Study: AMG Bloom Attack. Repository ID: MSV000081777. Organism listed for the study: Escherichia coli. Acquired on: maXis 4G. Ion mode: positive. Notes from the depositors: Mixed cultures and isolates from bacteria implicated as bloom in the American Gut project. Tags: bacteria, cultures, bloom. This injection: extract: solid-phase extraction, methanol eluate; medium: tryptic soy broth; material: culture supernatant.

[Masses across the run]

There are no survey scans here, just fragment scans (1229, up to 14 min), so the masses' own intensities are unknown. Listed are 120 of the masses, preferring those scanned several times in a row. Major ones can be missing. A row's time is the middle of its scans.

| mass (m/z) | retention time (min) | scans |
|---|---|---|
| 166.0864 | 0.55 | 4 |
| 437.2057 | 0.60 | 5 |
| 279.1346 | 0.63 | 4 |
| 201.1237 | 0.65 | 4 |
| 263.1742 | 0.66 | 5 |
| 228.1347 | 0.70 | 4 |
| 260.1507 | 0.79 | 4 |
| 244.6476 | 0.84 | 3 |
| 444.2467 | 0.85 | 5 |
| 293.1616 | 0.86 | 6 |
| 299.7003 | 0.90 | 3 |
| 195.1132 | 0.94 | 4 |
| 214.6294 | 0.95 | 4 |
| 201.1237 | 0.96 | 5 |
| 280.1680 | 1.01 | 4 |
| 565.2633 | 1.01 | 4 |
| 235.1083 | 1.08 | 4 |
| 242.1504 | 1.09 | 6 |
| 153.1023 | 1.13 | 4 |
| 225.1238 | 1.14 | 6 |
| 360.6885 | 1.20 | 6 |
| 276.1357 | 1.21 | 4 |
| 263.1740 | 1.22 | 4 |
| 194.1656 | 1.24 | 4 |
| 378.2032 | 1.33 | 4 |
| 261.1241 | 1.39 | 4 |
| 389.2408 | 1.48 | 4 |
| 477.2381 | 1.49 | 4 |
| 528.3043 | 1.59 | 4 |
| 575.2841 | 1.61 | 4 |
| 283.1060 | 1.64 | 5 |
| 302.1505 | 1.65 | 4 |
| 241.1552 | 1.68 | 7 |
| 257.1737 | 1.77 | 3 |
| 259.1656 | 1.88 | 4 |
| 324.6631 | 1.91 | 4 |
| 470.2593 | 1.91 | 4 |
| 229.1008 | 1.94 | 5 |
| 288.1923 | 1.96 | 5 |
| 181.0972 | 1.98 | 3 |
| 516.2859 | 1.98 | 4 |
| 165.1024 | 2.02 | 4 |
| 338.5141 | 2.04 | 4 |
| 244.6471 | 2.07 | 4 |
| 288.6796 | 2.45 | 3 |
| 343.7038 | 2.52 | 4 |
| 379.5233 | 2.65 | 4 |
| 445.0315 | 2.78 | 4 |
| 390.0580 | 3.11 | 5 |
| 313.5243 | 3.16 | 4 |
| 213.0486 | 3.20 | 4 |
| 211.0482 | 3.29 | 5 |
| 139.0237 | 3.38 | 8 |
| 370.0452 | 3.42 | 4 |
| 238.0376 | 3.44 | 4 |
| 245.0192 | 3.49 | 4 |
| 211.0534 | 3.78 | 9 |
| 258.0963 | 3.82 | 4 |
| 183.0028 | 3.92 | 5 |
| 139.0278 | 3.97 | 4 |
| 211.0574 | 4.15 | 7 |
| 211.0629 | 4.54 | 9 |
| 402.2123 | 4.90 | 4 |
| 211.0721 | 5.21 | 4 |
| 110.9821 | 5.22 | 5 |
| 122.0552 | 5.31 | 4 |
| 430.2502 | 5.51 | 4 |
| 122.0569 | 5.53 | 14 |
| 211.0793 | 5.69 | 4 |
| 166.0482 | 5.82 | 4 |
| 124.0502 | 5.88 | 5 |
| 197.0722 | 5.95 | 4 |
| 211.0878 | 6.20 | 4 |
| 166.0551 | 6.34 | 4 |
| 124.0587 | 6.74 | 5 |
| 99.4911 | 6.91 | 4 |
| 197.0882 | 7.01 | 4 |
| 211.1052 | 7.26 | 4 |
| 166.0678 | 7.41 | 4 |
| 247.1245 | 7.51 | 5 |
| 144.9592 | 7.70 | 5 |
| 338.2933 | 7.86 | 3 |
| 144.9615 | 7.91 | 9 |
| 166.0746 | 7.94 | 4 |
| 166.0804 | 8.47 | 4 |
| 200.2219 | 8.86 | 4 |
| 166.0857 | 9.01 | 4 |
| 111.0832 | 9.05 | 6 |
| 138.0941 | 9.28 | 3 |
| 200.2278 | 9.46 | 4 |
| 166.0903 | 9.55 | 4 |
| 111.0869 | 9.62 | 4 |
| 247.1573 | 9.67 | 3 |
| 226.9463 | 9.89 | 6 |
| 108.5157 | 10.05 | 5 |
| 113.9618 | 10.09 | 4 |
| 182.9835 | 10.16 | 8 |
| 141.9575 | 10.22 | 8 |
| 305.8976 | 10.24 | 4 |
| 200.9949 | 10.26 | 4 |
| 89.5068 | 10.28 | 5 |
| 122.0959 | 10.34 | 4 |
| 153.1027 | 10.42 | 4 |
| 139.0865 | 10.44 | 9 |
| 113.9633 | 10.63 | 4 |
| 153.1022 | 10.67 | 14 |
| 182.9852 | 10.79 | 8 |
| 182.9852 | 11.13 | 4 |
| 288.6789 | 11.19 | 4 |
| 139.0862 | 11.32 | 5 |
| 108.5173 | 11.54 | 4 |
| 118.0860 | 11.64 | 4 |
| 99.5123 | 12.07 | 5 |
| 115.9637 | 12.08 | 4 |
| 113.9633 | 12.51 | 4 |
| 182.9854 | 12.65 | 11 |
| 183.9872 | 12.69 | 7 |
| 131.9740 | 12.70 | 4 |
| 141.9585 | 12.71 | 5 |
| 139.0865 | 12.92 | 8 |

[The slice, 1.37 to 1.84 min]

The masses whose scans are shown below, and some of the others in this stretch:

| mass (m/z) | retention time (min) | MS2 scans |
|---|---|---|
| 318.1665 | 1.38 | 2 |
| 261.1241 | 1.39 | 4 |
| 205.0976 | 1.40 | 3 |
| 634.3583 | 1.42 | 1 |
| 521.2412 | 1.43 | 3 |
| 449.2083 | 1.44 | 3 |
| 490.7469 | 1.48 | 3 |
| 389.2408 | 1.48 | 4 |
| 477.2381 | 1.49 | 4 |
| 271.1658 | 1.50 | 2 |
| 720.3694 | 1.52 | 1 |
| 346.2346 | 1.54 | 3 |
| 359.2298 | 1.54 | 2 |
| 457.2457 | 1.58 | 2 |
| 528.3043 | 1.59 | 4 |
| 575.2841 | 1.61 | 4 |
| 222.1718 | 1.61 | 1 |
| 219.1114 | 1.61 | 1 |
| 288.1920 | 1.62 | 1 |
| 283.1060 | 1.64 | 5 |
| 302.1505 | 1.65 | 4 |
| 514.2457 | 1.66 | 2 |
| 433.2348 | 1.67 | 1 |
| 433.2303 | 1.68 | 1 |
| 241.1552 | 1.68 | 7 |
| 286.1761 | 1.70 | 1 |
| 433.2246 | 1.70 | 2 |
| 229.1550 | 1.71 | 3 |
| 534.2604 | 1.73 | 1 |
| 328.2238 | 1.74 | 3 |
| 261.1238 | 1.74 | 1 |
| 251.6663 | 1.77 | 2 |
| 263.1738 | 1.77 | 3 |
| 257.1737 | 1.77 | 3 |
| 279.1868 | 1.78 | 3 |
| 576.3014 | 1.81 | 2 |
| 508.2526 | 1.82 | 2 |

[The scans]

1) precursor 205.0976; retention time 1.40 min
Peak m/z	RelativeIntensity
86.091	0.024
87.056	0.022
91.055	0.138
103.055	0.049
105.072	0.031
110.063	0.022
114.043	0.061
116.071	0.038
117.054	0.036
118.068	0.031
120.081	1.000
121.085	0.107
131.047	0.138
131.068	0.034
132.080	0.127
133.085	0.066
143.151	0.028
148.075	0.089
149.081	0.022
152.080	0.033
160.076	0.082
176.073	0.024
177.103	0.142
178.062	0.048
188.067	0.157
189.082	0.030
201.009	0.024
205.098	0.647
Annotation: Tentatively O=C1CNC(=O)C(Cc2ccccc2)N1 or a related isomer (C11H12N2O2, [M+H]+). Class: Carboxylic acids and derivatives.
Fragment ions: 205.098 = C11H13N2O2+ (precursor) | 177.103 = C10H13N2O+ (loss of CO) | 160.076 = C10H10NO+ (loss of CH3NO) | 148.075 = C9H10NO+ (loss of C2H3NO) | 132.080 = C9H10N+ (loss of C2H3NO2) | 131.047 = C9H7O+ (loss of C2H6N2O) | 120.081 = C8H10N+ (loss of C3H3NO2) | 103.055 = C8H7+ (loss of C3H6N2O2) | 91.055 = C7H7+ (loss of C4H6N2O2)

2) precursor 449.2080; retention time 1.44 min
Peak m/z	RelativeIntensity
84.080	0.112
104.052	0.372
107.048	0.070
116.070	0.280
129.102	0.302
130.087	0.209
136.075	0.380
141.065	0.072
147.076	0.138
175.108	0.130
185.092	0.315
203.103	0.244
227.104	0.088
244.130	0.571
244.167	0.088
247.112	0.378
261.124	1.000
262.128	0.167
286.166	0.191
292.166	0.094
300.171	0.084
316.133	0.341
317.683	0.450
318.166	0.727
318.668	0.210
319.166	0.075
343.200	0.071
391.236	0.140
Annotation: Tentative composition C18H33N4O7S+. A better scan would help confirm this.
Chance of each structure for C18H32N4O7S [M+H]+: CSCCC(NC(=O)C(NC(=O)C(N)C(C)O)C(C)O)C(=O)N1CCCC1C(=O)O (24%) | none of these (76%)
Fragment ions: 318.166 = C13H24N3O6+ (loss of C5H9NOS) | 316.133 = C13H22N3O4S+ (loss of C5H11NO3) | 286.166 = C14H24NO5+ (loss of C4H9N3O2S) | 261.124 = C11H21N2O3S+ (loss of C7H12N2O4) | 203.103 = C8H15N2O4+ | 185.092 = C8H13N2O3+ | 175.108 = C7H15N2O3+ | 147.076 = C5H11N2O3+ | 141.065 = C6H9N2O2+ | 136.075 = C8H10NO+ | 130.087 = C6H12NO2+ | 129.102 = C6H13N2O+ | 116.070 = C5H10NO2+ | 107.048 = C7H7O+ | 104.052 = C4H10NS+ | 84.080 = C5H10N+

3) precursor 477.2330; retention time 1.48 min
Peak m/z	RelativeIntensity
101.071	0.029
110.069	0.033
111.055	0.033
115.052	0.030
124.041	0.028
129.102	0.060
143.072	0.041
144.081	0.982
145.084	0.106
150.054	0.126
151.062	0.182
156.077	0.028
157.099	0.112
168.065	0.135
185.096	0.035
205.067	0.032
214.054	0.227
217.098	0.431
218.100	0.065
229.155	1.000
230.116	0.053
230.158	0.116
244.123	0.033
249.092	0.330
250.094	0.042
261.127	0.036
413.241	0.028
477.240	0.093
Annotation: Tentative composition C20H37N4O7S+. A better scan would help confirm this.
Fragment ions: 477.240 = C20H37N4O7S+ (precursor) | 230.116 = C14H16NO2+ | 229.155 = C11H21N2O3+ | 217.098 = C12H13N2O2+ | 214.054 = C9H12NO3S+ | 168.065 = C8H10NO3+ | 151.062 = C6H7N4O+ | 150.054 = C8H8NO2+ | 144.081 = C10H10N+ | 129.102 = C6H13N2O+

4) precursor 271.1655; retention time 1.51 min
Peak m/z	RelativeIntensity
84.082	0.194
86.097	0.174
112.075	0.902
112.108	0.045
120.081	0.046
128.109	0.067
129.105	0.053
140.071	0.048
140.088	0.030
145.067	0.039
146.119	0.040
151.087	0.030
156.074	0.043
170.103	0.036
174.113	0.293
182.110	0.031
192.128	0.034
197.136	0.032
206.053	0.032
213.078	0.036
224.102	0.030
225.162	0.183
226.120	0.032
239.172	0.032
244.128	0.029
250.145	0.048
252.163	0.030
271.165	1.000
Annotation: Likely formula C13H22N2O4 ([M+H]+, ion C13H23N2O4+).
Fragment ions: 271.165 = C13H23N2O4+ (precursor) | 174.113 = C8H16NO3+ (loss of C5H7NO) | 140.071 = C7H10NO2+ (loss of C6H13NO2) | 120.081 = C8H10N+ (loss of C5H13NO4) | 112.075 = C6H10NO+ (loss of C7H13NO3) | 86.097 = C5H12N+ (loss of C8H11NO4) | 84.082 = C5H10N+ (loss of C8H13NO4)

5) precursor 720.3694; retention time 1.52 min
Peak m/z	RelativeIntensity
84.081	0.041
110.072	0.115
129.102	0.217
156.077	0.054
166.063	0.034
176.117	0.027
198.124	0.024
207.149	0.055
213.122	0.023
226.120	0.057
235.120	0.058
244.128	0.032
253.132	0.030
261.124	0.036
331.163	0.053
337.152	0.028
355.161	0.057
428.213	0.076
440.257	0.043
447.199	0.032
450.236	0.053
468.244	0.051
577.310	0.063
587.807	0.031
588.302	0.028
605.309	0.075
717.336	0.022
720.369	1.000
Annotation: Likely formula C32H49N9O10 ([M+H]+, ion C32H50N9O10+). A better scan would help confirm this.
Fragment ions: 720.369 = C32H50N9O10+ (precursor) | 253.132 = C16H17N2O+ | 207.149 = C12H19N2O+ | 198.124 = C9H16N3O2+ | 176.117 = C10H14N3+ | 166.063 = C12H8N+ | 156.077 = C6H10N3O2+ | 129.102 = C6H13N2O+ | 110.072 = C5H8N3+ | 84.081 = C5H10N+

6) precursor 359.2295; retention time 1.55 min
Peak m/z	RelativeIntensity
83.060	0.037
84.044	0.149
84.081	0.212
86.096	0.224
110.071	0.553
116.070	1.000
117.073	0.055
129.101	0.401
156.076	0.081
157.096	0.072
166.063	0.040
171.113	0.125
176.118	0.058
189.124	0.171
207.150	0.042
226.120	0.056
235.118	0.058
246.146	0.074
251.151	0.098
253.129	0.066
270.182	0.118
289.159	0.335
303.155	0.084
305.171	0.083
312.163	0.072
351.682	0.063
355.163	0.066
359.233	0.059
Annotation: Tentative composition C16H31N4O5+. The call may need more than this one scan.
Fragment ions: 270.182 = C13H24N3O3+ (loss of C3H7NO2) | 207.150 = C12H19N2O+ (loss of C4H12N2O4) | 189.124 = C8H17N2O3+ (loss of C8H14N2O2) | 176.118 = C10H14N3+ | 171.113 = C8H15N2O2+ (loss of C8H16N2O3) | 157.096 = C7H13N2O2+ | 156.076 = C6H10N3O2+ | 129.101 = C6H13N2O+ | 116.070 = C5H10NO2+ | 110.071 = C5H8N3+ | 86.096 = C5H12N+ | 84.081 = C5H10N+ | 84.044 = C4H6NO+

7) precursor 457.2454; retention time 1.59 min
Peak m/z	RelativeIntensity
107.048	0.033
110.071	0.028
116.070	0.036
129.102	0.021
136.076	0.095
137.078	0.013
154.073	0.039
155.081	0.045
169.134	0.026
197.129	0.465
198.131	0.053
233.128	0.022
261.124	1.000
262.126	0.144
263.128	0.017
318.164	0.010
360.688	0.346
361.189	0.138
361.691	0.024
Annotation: Tentatively Mabetailiamide, CC(C)C1NC(=O)C2CCCN2C(=O)C(Cc2ccc(O)cc2)NC(=O)C2CCCN2C1=O or a related isomer (C24H32N4O5, [M+H]+).
Fragment ions: 197.129 = C10H17N2O2+ | 155.081 = C7H11N2O2+ | 136.076 = C8H10NO+

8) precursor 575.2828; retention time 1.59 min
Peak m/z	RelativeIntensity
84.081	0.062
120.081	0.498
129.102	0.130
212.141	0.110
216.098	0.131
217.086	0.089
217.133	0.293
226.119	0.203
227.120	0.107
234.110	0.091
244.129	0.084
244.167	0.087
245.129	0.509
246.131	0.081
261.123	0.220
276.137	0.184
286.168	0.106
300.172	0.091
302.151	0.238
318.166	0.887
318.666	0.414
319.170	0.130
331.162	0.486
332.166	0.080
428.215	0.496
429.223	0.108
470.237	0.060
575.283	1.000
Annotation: Likely formula C27H38N6O8 ([M+H]+, ion C27H39N6O8+).
Chance of each structure for C27H38N6O8 [M+H]+: NC(=O)CCC(NC(=O)C1CCCN1C(=O)C1CCCN1C(=O)C(N)Cc1ccccc1)C(=O)NC(CO)C(=O)O (48%) | none of these (52%)
Fragment ions: 575.283 = C27H39N6O8+ (precursor) | 470.237 = C24H32N5O5+ (loss of C3H7NO3) | 429.223 = C21H29N6O4+ (loss of C6H10O4) | 318.166 = C13H24N3O6+ | 286.168 = C15H20N5O+ | 276.137 = C19H18NO+ | 261.123 = C14H17N2O3+ | 245.129 = C14H17N2O2+ | 244.129 = C10H18N3O4+ | 226.119 = C10H16N3O3+ | 217.133 = C13H17N2O+ | 217.086 = C13H13O3+ | 216.098 = C8H14N3O4+ | 129.102 = C6H13N2O+ | 120.081 = C8H10N+ | 84.081 = C5H10N+

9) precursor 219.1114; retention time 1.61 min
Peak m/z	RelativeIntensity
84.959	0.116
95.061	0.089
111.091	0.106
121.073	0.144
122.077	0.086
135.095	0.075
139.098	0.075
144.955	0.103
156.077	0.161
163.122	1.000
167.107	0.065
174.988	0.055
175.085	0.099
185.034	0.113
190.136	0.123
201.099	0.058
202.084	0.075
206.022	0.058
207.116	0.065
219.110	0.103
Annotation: Likely formula C12H14N2O2 ([M+H]+, ion C12H15N2O2+). A better scan would help confirm this.
Fragment ions: 202.084 = C12H12NO2+ (loss of NH3) | 175.085 = C10H11N2O+ (loss of C2H4O) | 163.122 = C10H15N2+ (loss of C2O2) | 111.091 = C6H11N2+ (loss of C6H4O2) | 95.061 = C5H7N2+ (loss of C7H8O2)

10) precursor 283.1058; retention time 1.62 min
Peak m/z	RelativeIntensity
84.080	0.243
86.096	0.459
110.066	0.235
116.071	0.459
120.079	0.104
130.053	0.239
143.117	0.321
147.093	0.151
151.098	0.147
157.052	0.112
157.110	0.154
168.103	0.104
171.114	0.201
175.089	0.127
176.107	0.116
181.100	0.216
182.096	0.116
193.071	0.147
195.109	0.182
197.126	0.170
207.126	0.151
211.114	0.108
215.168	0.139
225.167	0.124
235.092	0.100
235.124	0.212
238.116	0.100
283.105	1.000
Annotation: The ion is C14H16N2NaO3+. This ion alone may not settle the call.

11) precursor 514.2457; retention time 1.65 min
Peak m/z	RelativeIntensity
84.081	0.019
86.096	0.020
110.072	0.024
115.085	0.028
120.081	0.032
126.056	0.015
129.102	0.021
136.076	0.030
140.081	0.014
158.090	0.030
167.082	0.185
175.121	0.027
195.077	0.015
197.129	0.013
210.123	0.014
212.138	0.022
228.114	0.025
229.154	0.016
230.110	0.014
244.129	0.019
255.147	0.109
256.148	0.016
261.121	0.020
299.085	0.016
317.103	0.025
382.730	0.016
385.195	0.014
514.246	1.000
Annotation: Likely formula C21H35N7O6S ([M+H]+, ion C21H36N7O6S+). A better scan would help confirm this.
Fragment ions: 514.246 = C21H36N7O6S+ (precursor) | 385.195 = C19H25N6O3+ | 229.154 = C11H21N2O3+ | 212.138 = C10H18N3O2+ | 210.123 = C10H16N3O2+ | 197.129 = C10H17N2O2+ | 195.077 = C9H11N2O3+ | 175.121 = C11H15N2+ | 167.082 = C8H11N2O2+ | 140.081 = C6H10N3O+ | 136.076 = C8H10NO+ | 129.102 = C6H13N2O+ | 126.056 = C6H8NO2+ | 120.081 = C8H10N+ | 115.085 = C5H11N2O+ | 86.096 = C5H12N+ | 84.081 = C5H10N+

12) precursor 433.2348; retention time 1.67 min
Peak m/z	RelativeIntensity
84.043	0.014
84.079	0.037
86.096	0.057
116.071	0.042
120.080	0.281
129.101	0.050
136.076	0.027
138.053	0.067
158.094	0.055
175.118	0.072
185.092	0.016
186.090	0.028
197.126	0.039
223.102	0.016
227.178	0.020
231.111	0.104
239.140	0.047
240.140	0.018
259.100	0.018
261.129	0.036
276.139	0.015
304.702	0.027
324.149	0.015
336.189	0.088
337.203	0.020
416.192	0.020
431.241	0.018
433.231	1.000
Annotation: Small ions: 116.071 C5H10NO2+, 86.096 C5H12N+. No formula scored well. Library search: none.

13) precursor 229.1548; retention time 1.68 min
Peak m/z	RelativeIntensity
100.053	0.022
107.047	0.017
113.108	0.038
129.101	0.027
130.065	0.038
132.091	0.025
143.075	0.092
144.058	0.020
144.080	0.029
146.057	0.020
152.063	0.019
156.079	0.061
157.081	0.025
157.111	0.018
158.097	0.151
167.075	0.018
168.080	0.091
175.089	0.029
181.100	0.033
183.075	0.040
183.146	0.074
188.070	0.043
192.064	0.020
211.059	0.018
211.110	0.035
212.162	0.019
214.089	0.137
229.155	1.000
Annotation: Tentative composition C11H21N2O3+. A better scan would help confirm this.

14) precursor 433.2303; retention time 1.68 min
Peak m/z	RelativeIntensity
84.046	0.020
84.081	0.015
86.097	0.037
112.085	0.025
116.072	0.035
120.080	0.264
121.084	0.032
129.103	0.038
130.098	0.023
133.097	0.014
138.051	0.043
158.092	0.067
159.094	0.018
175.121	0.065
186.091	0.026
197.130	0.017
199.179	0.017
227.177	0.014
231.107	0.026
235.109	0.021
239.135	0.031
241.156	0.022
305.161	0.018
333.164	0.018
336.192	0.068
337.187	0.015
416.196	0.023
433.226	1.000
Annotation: Small ions: 116.072 C5H10NO2+, 86.097 C5H12N+, 84.081 C5H10N+. No formula scored well. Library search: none.

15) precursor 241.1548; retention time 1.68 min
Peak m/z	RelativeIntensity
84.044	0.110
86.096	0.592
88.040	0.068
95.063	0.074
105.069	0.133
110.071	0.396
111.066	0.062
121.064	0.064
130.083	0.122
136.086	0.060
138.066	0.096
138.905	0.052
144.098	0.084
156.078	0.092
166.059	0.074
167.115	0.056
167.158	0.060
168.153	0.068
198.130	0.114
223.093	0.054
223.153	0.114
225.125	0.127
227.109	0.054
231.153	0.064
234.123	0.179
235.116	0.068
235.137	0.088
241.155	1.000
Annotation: The ion is C12H21N2O3+. A better scan would help confirm this.
Fragment ions: 241.155 = C12H21N2O3+ (precursor) | 225.125 = C11H17N2O3+ (loss of CH4) | 121.064 = C8H9O+ (loss of C4H12N2O2) | 105.069 = C8H9+ (loss of C4H12N2O3) | 88.040 = C3H6NO2+ (loss of C9H15NO) | 86.096 = C5H12N+ (loss of C7H9NO3) | 84.044 = C4H6NO+ (loss of C8H15NO2)

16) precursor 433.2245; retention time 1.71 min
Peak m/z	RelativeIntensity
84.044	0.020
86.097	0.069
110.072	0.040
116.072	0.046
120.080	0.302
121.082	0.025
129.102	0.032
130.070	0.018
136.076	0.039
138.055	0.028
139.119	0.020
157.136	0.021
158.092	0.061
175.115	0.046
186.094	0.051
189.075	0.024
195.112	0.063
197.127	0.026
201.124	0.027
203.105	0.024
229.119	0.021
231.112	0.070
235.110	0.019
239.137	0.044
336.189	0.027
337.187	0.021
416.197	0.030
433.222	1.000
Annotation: Tentative composition C20H29N6O5+. A better scan would help confirm this.
Chance of each structure for C20H28N6O5 [M+H]+: PyroGlu-Phe-Arg, NC(N)=NCCCC(NC(=O)C(Cc1ccccc1)NC(=O)C1CCC(=O)N1)C(=O)O (24%) | none of these (76%)
Fragment ions: 433.222 = C20H29N6O5+ (precursor) | 337.187 = C16H25N4O4+ (loss of C4H4N2O) | 336.189 = C17H26N3O4+ (loss of C3H3N3O) | 239.137 = C12H19N2O3+ (loss of C8H10N4O2) | 231.112 = C13H15N2O2+ | 201.124 = C9H17N2O3+ | 197.127 = C10H17N2O2+ | 195.112 = C10H15N2O2+ | 158.092 = C6H12N3O2+ | 138.055 = C7H8NO2+ | 136.076 = C8H10NO+ | 129.102 = C6H13N2O+ | 120.080 = C8H10N+ | 116.072 = C5H10NO2+ | 110.072 = C5H8N3+ | 86.097 = C5H12N+ | 84.044 = C4H6NO+

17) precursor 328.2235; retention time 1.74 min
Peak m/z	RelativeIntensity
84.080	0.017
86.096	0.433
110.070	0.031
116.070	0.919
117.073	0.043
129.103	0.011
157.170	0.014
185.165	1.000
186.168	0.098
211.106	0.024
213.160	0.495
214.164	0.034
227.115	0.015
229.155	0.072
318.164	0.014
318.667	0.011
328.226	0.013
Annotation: Likely formula C16H29N3O4 ([M+H]+, ion C16H30N3O4+).
Chance of each structure for C16H29N3O4 [M+H]+: Val-Leu-Pro, CC(C)CC(NC(=O)C(N)C(C)C)C(=O)N1CCCC1C(=O)O (29%) | Val-Ile-Pro, CCC(C)C(NC(=O)C(N)C(C)C)C(=O)N1CCCC1C(=O)O (14%) | Ile-Val-Pro, CCC(C)C(N)C(=O)NC(C(=O)N1CCCC1C(=O)O)C(C)C (6%) | Leu-Val-Pro, CC(C)CC(N)C(=O)NC(C(=O)N1CCCC1C(=O)O)C(C)C (5%) | none of these (46%)
Fragment ions: 229.155 = C11H21N2O3+ (loss of C5H9NO) | 213.160 = C11H21N2O2+ (loss of C5H9NO2) | 185.165 = C10H21N2O+ (loss of C6H9NO3) | 116.070 = C5H10NO2+ | 86.096 = C5H12N+

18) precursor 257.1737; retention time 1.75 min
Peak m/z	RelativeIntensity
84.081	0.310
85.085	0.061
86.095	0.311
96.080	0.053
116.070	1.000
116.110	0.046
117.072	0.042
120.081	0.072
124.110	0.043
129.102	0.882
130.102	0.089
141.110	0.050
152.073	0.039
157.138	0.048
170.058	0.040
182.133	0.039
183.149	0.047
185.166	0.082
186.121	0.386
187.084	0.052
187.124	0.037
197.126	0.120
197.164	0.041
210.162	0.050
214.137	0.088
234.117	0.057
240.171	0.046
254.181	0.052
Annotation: Small ions: 120.081 C8H10N+, 86.095 C5H12N+, 84.081 C5H10N+. No formula scored well. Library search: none.

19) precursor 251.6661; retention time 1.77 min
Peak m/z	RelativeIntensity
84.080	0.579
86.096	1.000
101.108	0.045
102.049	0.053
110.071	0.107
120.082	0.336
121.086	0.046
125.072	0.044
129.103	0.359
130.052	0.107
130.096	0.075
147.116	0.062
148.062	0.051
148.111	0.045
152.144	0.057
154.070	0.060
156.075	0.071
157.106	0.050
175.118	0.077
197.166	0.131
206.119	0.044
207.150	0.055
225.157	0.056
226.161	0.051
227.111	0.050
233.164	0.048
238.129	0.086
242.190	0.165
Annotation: No formula scored well. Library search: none.

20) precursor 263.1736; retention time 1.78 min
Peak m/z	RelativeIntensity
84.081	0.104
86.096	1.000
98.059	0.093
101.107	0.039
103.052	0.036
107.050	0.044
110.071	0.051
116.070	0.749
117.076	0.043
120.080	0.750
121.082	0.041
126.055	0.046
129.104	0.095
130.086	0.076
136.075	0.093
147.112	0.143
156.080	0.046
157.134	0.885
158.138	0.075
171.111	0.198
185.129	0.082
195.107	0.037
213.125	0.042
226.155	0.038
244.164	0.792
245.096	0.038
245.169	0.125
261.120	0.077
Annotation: Tentative composition C15H23N2O2+. A better scan would help confirm this.
Fragment ions: 185.129 = C9H17N2O2+ (loss of C6H6) | 171.111 = C8H15N2O2+ (loss of C7H8) | 157.134 = C8H17N2O+ (loss of C7H6O) | 147.112 = C6H15N2O2+ (loss of C9H8) | 136.075 = C8H10NO+ (loss of C7H13NO) | 130.086 = C6H12NO2+ (loss of C9H11N) | 126.055 = C6H8NO2+ (loss of C9H15N) | 120.080 = C8H10N+ (loss of C7H13NO2) | 116.070 = C5H10NO2+ (loss of C10H13N) | 107.050 = C7H7O+ (loss of C8H16N2O) | 98.059 = C5H8NO+ (loss of C10H15NO) | 86.096 = C5H12N+ (loss of C10H11NO2) | 84.081 = C5H10N+ (loss of C10H13NO2)

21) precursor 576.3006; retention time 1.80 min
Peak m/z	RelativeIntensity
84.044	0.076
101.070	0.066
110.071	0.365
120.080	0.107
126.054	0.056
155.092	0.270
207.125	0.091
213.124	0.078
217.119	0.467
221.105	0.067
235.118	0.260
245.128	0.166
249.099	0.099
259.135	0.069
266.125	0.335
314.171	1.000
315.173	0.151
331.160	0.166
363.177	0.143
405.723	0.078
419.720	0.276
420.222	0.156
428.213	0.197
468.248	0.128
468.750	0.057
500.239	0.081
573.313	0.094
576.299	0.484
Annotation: Small ions: 101.070 C4H9N2O+, 84.044 C4H6NO+. No formula scored well. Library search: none.

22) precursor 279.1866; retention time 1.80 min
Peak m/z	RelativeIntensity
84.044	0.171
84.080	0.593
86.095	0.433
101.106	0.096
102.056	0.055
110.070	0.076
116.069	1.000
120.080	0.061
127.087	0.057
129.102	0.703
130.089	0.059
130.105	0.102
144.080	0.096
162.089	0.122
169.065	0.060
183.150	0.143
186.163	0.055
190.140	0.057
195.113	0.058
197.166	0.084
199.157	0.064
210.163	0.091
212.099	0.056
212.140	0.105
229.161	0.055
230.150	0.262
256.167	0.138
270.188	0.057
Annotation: Small ions: 102.056 C4H8NO2+, 101.106 C5H13N2+, 86.095 C5H12N+, 84.080 C5H10N+. No formula scored well. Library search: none.

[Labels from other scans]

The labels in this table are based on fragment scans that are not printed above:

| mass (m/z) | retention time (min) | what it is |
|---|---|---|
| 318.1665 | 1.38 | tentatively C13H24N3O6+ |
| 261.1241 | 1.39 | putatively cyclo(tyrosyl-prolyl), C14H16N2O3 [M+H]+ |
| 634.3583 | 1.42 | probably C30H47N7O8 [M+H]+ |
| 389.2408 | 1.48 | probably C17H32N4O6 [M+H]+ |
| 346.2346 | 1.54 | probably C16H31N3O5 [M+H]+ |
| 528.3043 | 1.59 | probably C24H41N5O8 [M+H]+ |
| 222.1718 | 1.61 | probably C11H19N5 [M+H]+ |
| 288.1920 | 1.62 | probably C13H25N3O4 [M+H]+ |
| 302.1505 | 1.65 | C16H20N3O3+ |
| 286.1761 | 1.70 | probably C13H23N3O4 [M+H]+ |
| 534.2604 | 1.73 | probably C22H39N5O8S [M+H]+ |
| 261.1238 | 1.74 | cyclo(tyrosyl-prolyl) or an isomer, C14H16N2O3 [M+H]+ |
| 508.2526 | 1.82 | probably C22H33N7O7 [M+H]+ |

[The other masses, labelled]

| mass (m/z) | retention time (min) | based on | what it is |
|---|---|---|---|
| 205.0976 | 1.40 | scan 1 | tentatively O=C1CNC(=O)C(Cc2ccccc2)N1 or an isomer, C11H12N2O2 [M+H]+ |
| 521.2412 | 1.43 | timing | probably [2M+H]+ of the molecule that gives 261.1241 (putatively cyclo(tyrosyl-prolyl)) |
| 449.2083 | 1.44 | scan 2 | tentatively C18H33N4O7S+ |
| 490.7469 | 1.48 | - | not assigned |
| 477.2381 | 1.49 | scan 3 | tentatively C20H37N4O7S+ |
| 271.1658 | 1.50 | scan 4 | probably C13H22N2O4 [M+H]+ |
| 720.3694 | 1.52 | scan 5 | probably C32H49N9O10 [M+H]+ |
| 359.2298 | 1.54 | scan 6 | tentatively C16H31N4O5+ |
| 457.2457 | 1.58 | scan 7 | tentatively Mabetailiamide or an isomer, C24H32N4O5 [M+H]+ |
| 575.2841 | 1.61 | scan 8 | probably C27H38N6O8 [M+H]+ |
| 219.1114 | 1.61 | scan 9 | probably C12H14N2O2 [M+H]+ |
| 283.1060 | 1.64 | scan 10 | probably C14H16N2NaO3+ |
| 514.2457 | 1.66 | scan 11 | probably C21H35N7O6S [M+H]+ |
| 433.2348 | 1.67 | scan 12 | not assigned |
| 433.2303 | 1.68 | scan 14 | not assigned |
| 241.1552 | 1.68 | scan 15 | probably C12H21N2O3+ |
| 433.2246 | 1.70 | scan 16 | tentatively C20H29N6O5+ |
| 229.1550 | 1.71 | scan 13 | tentatively C11H21N2O3+ |
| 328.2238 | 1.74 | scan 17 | probably C16H29N3O4 [M+H]+ |
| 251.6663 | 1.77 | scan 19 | not assigned |
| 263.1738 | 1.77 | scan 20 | tentatively C15H23N2O2+ |
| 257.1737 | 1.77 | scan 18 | not assigned |
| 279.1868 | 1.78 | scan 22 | not assigned |
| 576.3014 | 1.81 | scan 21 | not assigned |

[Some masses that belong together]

- At 1.39 min, 2 masses probably come from one molecule, putatively cyclo(tyrosyl-prolyl) (C14H16N2O3): 261.1241 [M+H]+ and 521.2412 [2M+H]+.